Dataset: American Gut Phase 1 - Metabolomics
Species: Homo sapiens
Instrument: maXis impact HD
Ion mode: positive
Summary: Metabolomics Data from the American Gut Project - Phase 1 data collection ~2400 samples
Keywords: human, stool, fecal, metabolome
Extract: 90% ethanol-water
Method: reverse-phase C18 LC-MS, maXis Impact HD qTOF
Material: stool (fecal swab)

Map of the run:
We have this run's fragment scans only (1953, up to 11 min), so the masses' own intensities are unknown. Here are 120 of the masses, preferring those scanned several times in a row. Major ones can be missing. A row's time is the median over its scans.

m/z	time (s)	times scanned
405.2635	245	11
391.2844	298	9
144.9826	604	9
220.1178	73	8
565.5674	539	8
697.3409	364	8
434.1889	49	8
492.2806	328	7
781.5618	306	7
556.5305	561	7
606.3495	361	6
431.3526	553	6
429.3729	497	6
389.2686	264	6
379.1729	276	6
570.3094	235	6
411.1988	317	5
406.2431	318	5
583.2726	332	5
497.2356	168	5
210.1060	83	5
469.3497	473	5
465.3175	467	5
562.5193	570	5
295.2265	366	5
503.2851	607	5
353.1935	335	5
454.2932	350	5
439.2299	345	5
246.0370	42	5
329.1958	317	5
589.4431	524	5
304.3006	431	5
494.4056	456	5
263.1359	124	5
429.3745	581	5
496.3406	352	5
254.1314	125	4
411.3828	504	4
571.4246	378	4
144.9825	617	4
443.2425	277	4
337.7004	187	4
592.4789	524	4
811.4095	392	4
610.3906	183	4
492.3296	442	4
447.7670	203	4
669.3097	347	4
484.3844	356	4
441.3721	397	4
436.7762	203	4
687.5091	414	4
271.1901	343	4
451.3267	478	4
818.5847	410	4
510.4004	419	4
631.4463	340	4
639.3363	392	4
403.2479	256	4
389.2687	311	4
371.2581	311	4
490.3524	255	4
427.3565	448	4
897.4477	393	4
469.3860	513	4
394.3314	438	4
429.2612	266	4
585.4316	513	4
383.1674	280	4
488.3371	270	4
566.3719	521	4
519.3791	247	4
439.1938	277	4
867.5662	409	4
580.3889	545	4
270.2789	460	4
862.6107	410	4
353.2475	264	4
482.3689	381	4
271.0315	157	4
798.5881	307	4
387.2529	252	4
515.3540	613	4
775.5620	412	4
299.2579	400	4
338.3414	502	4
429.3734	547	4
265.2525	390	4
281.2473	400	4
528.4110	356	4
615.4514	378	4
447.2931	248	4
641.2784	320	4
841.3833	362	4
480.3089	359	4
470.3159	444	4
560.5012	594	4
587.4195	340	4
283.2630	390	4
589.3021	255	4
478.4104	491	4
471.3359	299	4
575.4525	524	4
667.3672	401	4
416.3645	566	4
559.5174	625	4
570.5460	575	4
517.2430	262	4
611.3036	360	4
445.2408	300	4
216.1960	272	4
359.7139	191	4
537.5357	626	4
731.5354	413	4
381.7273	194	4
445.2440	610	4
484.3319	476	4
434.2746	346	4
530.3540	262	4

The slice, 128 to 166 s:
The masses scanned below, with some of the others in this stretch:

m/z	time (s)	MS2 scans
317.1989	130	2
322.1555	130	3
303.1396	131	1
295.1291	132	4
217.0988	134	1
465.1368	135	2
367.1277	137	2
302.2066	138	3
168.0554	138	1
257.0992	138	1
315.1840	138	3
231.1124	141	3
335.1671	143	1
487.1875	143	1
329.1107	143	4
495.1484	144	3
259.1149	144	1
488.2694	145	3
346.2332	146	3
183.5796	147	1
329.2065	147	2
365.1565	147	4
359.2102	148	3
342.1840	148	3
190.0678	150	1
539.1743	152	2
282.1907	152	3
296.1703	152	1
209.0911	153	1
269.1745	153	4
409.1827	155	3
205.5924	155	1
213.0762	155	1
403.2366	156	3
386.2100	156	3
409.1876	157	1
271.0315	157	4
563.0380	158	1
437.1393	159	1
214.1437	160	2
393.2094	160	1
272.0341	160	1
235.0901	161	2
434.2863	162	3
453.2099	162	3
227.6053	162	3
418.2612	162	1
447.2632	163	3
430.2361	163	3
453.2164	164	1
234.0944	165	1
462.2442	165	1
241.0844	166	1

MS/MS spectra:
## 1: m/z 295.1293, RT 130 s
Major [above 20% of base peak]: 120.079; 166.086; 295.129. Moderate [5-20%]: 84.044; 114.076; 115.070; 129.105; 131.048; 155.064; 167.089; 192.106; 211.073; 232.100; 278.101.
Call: Tentatively Glutamylphenylalanine, NC(CCC(=O)NC(Cc1ccccc1)C(=O)O)C(=O)O (C14H18N2O5, [M+H]+).

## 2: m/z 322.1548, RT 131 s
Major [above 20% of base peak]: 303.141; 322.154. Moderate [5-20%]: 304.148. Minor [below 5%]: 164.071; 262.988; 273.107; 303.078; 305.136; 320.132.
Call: Best ion formula, uncertain: C19H20N3O2+. A better scan would help confirm this.

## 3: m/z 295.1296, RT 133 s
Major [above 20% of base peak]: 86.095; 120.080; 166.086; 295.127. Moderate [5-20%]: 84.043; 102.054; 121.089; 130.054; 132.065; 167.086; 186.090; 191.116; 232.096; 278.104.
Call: Tentatively Glutamylphenylalanine, NC(CCC(=O)NC(Cc1ccccc1)C(=O)O)C(=O)O (C14H18N2O5, [M+H]+). Estimated probability 0.56.
Fragment ions: 102.054 C4H8NO2+ | 120.080 C8H10N+ | 132.065 C5H10NO3+ | 166.086 C9H12NO2+ | 186.090 C12H12NO+ | 232.096 C13H14NO3+ | 295.127 C14H19N2O5+ precursor
Possible structures for C14H18N2O5 [M+H]+ (probability): Glutamylphenylalanine, NC(CCC(=O)NC(Cc1ccccc1)C(=O)O)C(=O)O (0.56) | 4-amino-4-[(1-carboxy-2-phenylethyl)carbamoyl]butanoic acid, NC(CCC(=O)O)C(=O)NC(Cc1ccccc1)C(=O)O (0.04) | none of these (0.40)

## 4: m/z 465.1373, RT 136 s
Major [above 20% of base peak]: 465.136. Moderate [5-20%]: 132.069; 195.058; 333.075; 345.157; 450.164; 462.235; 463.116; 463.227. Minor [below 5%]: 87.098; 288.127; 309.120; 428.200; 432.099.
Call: Best ion formula, uncertain: C20H26NaO11+. A better scan would help confirm this.

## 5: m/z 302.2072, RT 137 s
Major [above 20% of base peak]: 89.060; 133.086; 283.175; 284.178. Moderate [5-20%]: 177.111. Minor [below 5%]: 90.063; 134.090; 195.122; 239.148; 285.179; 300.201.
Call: Probably not a sample metabolite as such: magnesium adduct ion, MgC16H31O2Na+. Estimated probability 0.53.

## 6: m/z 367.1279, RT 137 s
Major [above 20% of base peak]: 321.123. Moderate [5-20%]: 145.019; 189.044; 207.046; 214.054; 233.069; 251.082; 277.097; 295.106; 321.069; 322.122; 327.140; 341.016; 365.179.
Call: Best ion formula, uncertain: C20H19N2O5+. A better scan would help confirm this. Estimated probability 0.82.
Fragment ions: 233.069 C12H11NO4+• | 251.082 C15H11N2O2+ | 277.097 C17H13N2O2+ | 321.123 C19H17N2O3+

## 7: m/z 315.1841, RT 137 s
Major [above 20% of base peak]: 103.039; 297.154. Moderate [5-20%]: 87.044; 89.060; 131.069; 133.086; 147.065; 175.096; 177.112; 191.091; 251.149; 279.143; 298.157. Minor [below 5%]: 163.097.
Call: Probably not a sample metabolite as such: magnesium adduct ion, MgC15H31O3S+. Estimated probability 0.50.

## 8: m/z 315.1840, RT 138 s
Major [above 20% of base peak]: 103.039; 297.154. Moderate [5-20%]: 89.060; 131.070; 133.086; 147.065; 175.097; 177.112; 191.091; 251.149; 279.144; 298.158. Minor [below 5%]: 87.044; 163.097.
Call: Probably not a sample metabolite as such: magnesium adduct ion, MgC15H31O3S+. Estimated probability 0.50.

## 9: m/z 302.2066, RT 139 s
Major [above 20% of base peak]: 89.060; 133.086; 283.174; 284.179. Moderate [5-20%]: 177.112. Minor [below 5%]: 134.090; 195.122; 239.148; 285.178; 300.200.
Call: Probably not a sample metabolite as such: magnesium adduct ion, MgC16H31O2Na+. Estimated probability 0.53.

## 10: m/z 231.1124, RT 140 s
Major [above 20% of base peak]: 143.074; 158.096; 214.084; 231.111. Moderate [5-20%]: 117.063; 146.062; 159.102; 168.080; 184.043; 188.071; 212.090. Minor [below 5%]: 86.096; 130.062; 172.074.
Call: Likely Tetrahydroharman-3-carboxylic acid, CC1NC(C(=O)O)Cc2c1[nH]c1ccccc21 (C13H14N2O2, [M+H]+). A better scan would help confirm this. Estimated probability 0.77.
Fragment ions: 143.074 C10H9N+• | 158.096 C11H12N+ | 168.080 C12H10N+ | 188.071 C11H10NO2+ | 231.111 C13H15N2O2+ precursor
Possible structures for C13H14N2O2 [M+H]+ (probability): Tetrahydroharman-3-carboxylic acid, CC1NC(C(=O)O)Cc2c1[nH]c1ccccc21 (0.77) | none of these (0.23)

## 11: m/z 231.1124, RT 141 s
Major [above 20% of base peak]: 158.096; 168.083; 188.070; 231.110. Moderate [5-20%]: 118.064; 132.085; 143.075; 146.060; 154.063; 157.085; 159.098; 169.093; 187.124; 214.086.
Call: Losses from the precursor: NH3 to 214.086. Small ions: 158.096 C11H12N+.

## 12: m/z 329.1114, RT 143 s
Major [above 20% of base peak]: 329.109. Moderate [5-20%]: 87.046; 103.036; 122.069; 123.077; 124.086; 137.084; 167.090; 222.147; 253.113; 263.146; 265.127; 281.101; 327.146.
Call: Not annotated.

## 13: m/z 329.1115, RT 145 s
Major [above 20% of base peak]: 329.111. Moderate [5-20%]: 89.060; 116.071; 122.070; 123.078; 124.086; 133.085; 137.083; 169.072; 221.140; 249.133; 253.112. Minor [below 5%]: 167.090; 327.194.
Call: Small ions: 169.072 C6H9N4O2+, 124.086 C6H10N3+, 89.060 C4H9O2+. Possible markers: 89.060 (polyethylene glycol unit).

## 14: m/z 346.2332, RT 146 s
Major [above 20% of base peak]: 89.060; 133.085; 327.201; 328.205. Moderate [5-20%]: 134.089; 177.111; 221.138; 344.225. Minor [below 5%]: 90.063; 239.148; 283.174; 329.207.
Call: Small ions: 89.060 C4H9O2+. Possible markers: 89.060 (polyethylene glycol unit).

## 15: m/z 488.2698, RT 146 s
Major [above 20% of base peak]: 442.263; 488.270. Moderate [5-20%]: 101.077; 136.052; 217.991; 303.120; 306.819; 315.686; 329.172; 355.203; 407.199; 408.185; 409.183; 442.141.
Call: Best ion formula, uncertain: C20H42NO12+. Another ion of the same compound would help confirm this.

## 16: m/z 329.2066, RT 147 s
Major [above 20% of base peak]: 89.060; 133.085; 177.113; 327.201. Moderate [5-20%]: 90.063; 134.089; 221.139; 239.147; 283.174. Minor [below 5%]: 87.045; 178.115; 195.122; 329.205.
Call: Small ions: 89.060 C4H9O2+. Possible markers: 89.060 (polyethylene glycol unit).

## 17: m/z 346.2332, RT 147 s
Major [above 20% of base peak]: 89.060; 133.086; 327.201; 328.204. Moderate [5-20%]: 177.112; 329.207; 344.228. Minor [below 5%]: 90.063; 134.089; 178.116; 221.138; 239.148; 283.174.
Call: Small ions: 89.060 C4H9O2+. Possible markers: 89.060 (polyethylene glycol unit).

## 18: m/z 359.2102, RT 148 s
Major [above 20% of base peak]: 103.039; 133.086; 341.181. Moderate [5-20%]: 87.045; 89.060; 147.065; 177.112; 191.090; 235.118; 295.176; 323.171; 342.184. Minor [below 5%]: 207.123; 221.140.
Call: Probably not a sample metabolite as such: magnesium adduct ion, MgC17H35O4S+. Estimated probability 0.81.

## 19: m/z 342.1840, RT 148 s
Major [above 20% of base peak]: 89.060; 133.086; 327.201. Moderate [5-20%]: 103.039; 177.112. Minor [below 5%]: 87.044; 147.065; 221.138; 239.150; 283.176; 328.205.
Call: Probably not a sample metabolite as such: magnesium adduct ion, MgC18H28N3S+. Estimated probability 0.64.

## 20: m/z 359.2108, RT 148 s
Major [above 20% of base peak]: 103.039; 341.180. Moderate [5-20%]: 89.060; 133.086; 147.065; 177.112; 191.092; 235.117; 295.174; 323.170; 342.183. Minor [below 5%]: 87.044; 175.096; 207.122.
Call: Probably not a sample metabolite as such: magnesium adduct ion, MgC17H35O4S+. Estimated probability 0.81.

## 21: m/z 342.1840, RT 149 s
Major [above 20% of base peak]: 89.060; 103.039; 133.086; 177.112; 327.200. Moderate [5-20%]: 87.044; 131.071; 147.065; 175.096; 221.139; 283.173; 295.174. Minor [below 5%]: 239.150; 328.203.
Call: Probably not a sample metabolite as such: magnesium adduct ion, MgC18H28N3S+. Estimated probability 0.64.

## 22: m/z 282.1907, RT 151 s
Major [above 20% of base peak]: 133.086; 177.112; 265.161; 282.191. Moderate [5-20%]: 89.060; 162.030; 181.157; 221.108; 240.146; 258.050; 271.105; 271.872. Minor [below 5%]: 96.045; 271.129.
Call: Best ion formula, uncertain: C12H28NO6+. Estimated probability 0.84.
Fragment ions: 89.060 C4H9O2+ | 96.045 C5H6NO+ | 177.112 C8H17O4+ | 282.191 C12H28NO6+ precursor

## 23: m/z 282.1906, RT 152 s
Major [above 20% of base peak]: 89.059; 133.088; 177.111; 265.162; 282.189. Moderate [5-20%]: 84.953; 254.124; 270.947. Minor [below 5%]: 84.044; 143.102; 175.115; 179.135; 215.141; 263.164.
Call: Small ions: 89.059 C4H9O2+, 84.044 C4H6NO+. Possible markers: 89.059 (polyethylene glycol unit).

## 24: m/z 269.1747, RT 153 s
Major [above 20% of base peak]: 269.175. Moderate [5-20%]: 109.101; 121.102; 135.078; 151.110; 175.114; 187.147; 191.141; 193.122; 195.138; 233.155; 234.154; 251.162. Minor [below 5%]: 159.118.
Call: Ion formula C15H25O4+; adduct and structure open.

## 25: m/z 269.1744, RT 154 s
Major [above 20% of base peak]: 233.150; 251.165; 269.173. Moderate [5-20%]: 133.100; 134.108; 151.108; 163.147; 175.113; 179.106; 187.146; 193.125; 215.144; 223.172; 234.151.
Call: Ion formula C15H25O4+; adduct and structure open.

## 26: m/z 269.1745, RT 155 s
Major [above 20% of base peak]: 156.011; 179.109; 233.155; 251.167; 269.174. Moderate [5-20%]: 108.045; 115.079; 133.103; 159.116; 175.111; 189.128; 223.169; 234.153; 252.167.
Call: Best ion formula, uncertain: C15H25O4+.

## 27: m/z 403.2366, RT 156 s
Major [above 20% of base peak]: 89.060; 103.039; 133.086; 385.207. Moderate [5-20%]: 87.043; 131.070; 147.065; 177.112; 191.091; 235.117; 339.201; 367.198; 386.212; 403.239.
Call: Probably not a sample metabolite as such: magnesium adduct ion, MgC14H36N4O6Na+. Estimated probability 0.73.

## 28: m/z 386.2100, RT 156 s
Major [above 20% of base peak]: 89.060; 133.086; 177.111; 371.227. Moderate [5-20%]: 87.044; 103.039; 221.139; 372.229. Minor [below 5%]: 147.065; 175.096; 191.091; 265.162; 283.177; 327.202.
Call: Probably not a sample metabolite as such: magnesium adduct ion, MgC13H34N2O9+. A better scan would help confirm this. Estimated probability 0.73.

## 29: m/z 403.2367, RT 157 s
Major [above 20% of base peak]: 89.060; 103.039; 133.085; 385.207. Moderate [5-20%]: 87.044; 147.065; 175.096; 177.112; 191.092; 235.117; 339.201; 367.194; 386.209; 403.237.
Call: Probably not a sample metabolite as such: magnesium adduct ion, MgC14H36N4O6Na+. Estimated probability 0.73.

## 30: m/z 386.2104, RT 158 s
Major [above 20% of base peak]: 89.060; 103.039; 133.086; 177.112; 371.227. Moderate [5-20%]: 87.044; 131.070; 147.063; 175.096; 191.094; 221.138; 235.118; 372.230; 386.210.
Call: Probably not a sample metabolite as such: magnesium adduct ion, MgC13H34N2O9+. Estimated probability 0.74.

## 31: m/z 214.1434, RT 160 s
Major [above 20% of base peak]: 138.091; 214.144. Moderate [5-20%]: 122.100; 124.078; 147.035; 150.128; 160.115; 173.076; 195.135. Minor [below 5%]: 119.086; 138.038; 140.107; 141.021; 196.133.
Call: Ion formula C11H20NO3+; adduct and structure open.

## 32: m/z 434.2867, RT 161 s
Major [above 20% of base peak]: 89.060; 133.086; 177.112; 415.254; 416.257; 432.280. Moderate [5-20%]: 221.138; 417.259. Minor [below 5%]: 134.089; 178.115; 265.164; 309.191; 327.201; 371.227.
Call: Small ions: 89.060 C4H9O2+. Possible markers: 89.060 (polyethylene glycol unit).

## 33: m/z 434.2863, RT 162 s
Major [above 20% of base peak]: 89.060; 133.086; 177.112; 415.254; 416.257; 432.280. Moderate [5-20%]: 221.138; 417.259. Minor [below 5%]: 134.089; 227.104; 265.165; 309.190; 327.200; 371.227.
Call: Small ions: 89.060 C4H9O2+. Possible markers: 89.060 (polyethylene glycol unit).

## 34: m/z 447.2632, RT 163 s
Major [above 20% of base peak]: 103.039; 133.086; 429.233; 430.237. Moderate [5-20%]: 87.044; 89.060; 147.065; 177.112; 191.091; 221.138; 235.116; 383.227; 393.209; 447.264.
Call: Small ions: 103.039 C4H7O3+, 89.060 C4H9O2+, 87.044 C4H7O2+. Possible markers: 89.060 (polyethylene glycol unit).

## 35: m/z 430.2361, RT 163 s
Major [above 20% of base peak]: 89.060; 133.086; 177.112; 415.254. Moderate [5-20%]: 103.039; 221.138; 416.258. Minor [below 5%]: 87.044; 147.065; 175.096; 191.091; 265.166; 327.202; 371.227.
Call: Small ions: 103.039 C4H7O3+, 89.060 C4H9O2+. Possible markers: 89.060 (polyethylene glycol unit).

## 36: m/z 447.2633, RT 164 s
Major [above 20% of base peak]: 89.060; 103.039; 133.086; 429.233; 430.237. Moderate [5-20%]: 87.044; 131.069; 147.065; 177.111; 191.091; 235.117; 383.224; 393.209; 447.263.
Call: Small ions: 147.065 C6H11O4+, 103.039 C4H7O3+, 89.060 C4H9O2+, 87.044 C4H7O2+. Possible markers: 89.060 (polyethylene glycol unit).

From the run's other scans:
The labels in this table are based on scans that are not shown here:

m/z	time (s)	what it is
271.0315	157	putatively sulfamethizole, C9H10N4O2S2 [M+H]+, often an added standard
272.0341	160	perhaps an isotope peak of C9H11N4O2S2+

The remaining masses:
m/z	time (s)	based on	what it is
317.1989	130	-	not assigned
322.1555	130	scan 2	tentatively C19H20N3O2+
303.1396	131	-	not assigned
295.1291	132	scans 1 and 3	tentatively Glutamylphenylalanine, C14H18N2O5 [M+H]+
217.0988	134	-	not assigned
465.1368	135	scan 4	tentatively C20H26NaO11+
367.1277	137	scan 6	tentatively C20H19N2O5+
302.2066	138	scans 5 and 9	probably a magnesium adduct ion
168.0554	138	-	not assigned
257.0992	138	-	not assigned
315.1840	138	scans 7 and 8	probably a magnesium adduct ion, in a PEG-type series, so probably a contaminant
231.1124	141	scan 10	likely Tetrahydroharman-3-carboxylic acid, C13H14N2O2 [M+H]+
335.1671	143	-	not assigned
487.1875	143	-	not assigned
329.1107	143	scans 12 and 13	not assigned
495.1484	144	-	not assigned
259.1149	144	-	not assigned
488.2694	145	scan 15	tentatively C20H42NO12+
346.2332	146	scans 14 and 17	not assigned
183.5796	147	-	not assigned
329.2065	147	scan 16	not assigned
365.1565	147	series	likely an ethoxylated polymer, in a series 44.026 Da apart in neutral mass
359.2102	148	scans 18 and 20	probably a magnesium adduct ion, in a PEG-type series, so probably a contaminant
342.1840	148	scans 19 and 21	probably a magnesium adduct ion, in a PEG-type series, so probably a contaminant
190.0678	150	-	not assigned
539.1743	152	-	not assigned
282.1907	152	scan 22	tentatively C12H28NO6+
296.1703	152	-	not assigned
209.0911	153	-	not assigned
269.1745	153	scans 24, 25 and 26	probably C15H25O4+
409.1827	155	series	likely an ethoxylated polymer, in a series 44.026 Da apart in neutral mass
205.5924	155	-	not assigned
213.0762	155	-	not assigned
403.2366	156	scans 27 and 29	probably a magnesium adduct ion, in a PEG-type series, so probably a contaminant
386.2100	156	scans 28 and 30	probably a magnesium adduct ion, in a PEG-type series, so probably a contaminant
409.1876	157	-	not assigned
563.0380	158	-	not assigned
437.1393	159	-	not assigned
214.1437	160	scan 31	probably C11H20NO3+
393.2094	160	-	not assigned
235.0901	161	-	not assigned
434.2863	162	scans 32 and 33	not assigned
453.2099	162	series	likely an ethoxylated polymer, in a series 44.026 Da apart in neutral mass
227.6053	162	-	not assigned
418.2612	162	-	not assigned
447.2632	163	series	likely an ethoxylated polymer, in a series 44.026 Da apart in neutral mass
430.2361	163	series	likely an ethoxylated polymer, in a series 44.026 Da apart in neutral mass
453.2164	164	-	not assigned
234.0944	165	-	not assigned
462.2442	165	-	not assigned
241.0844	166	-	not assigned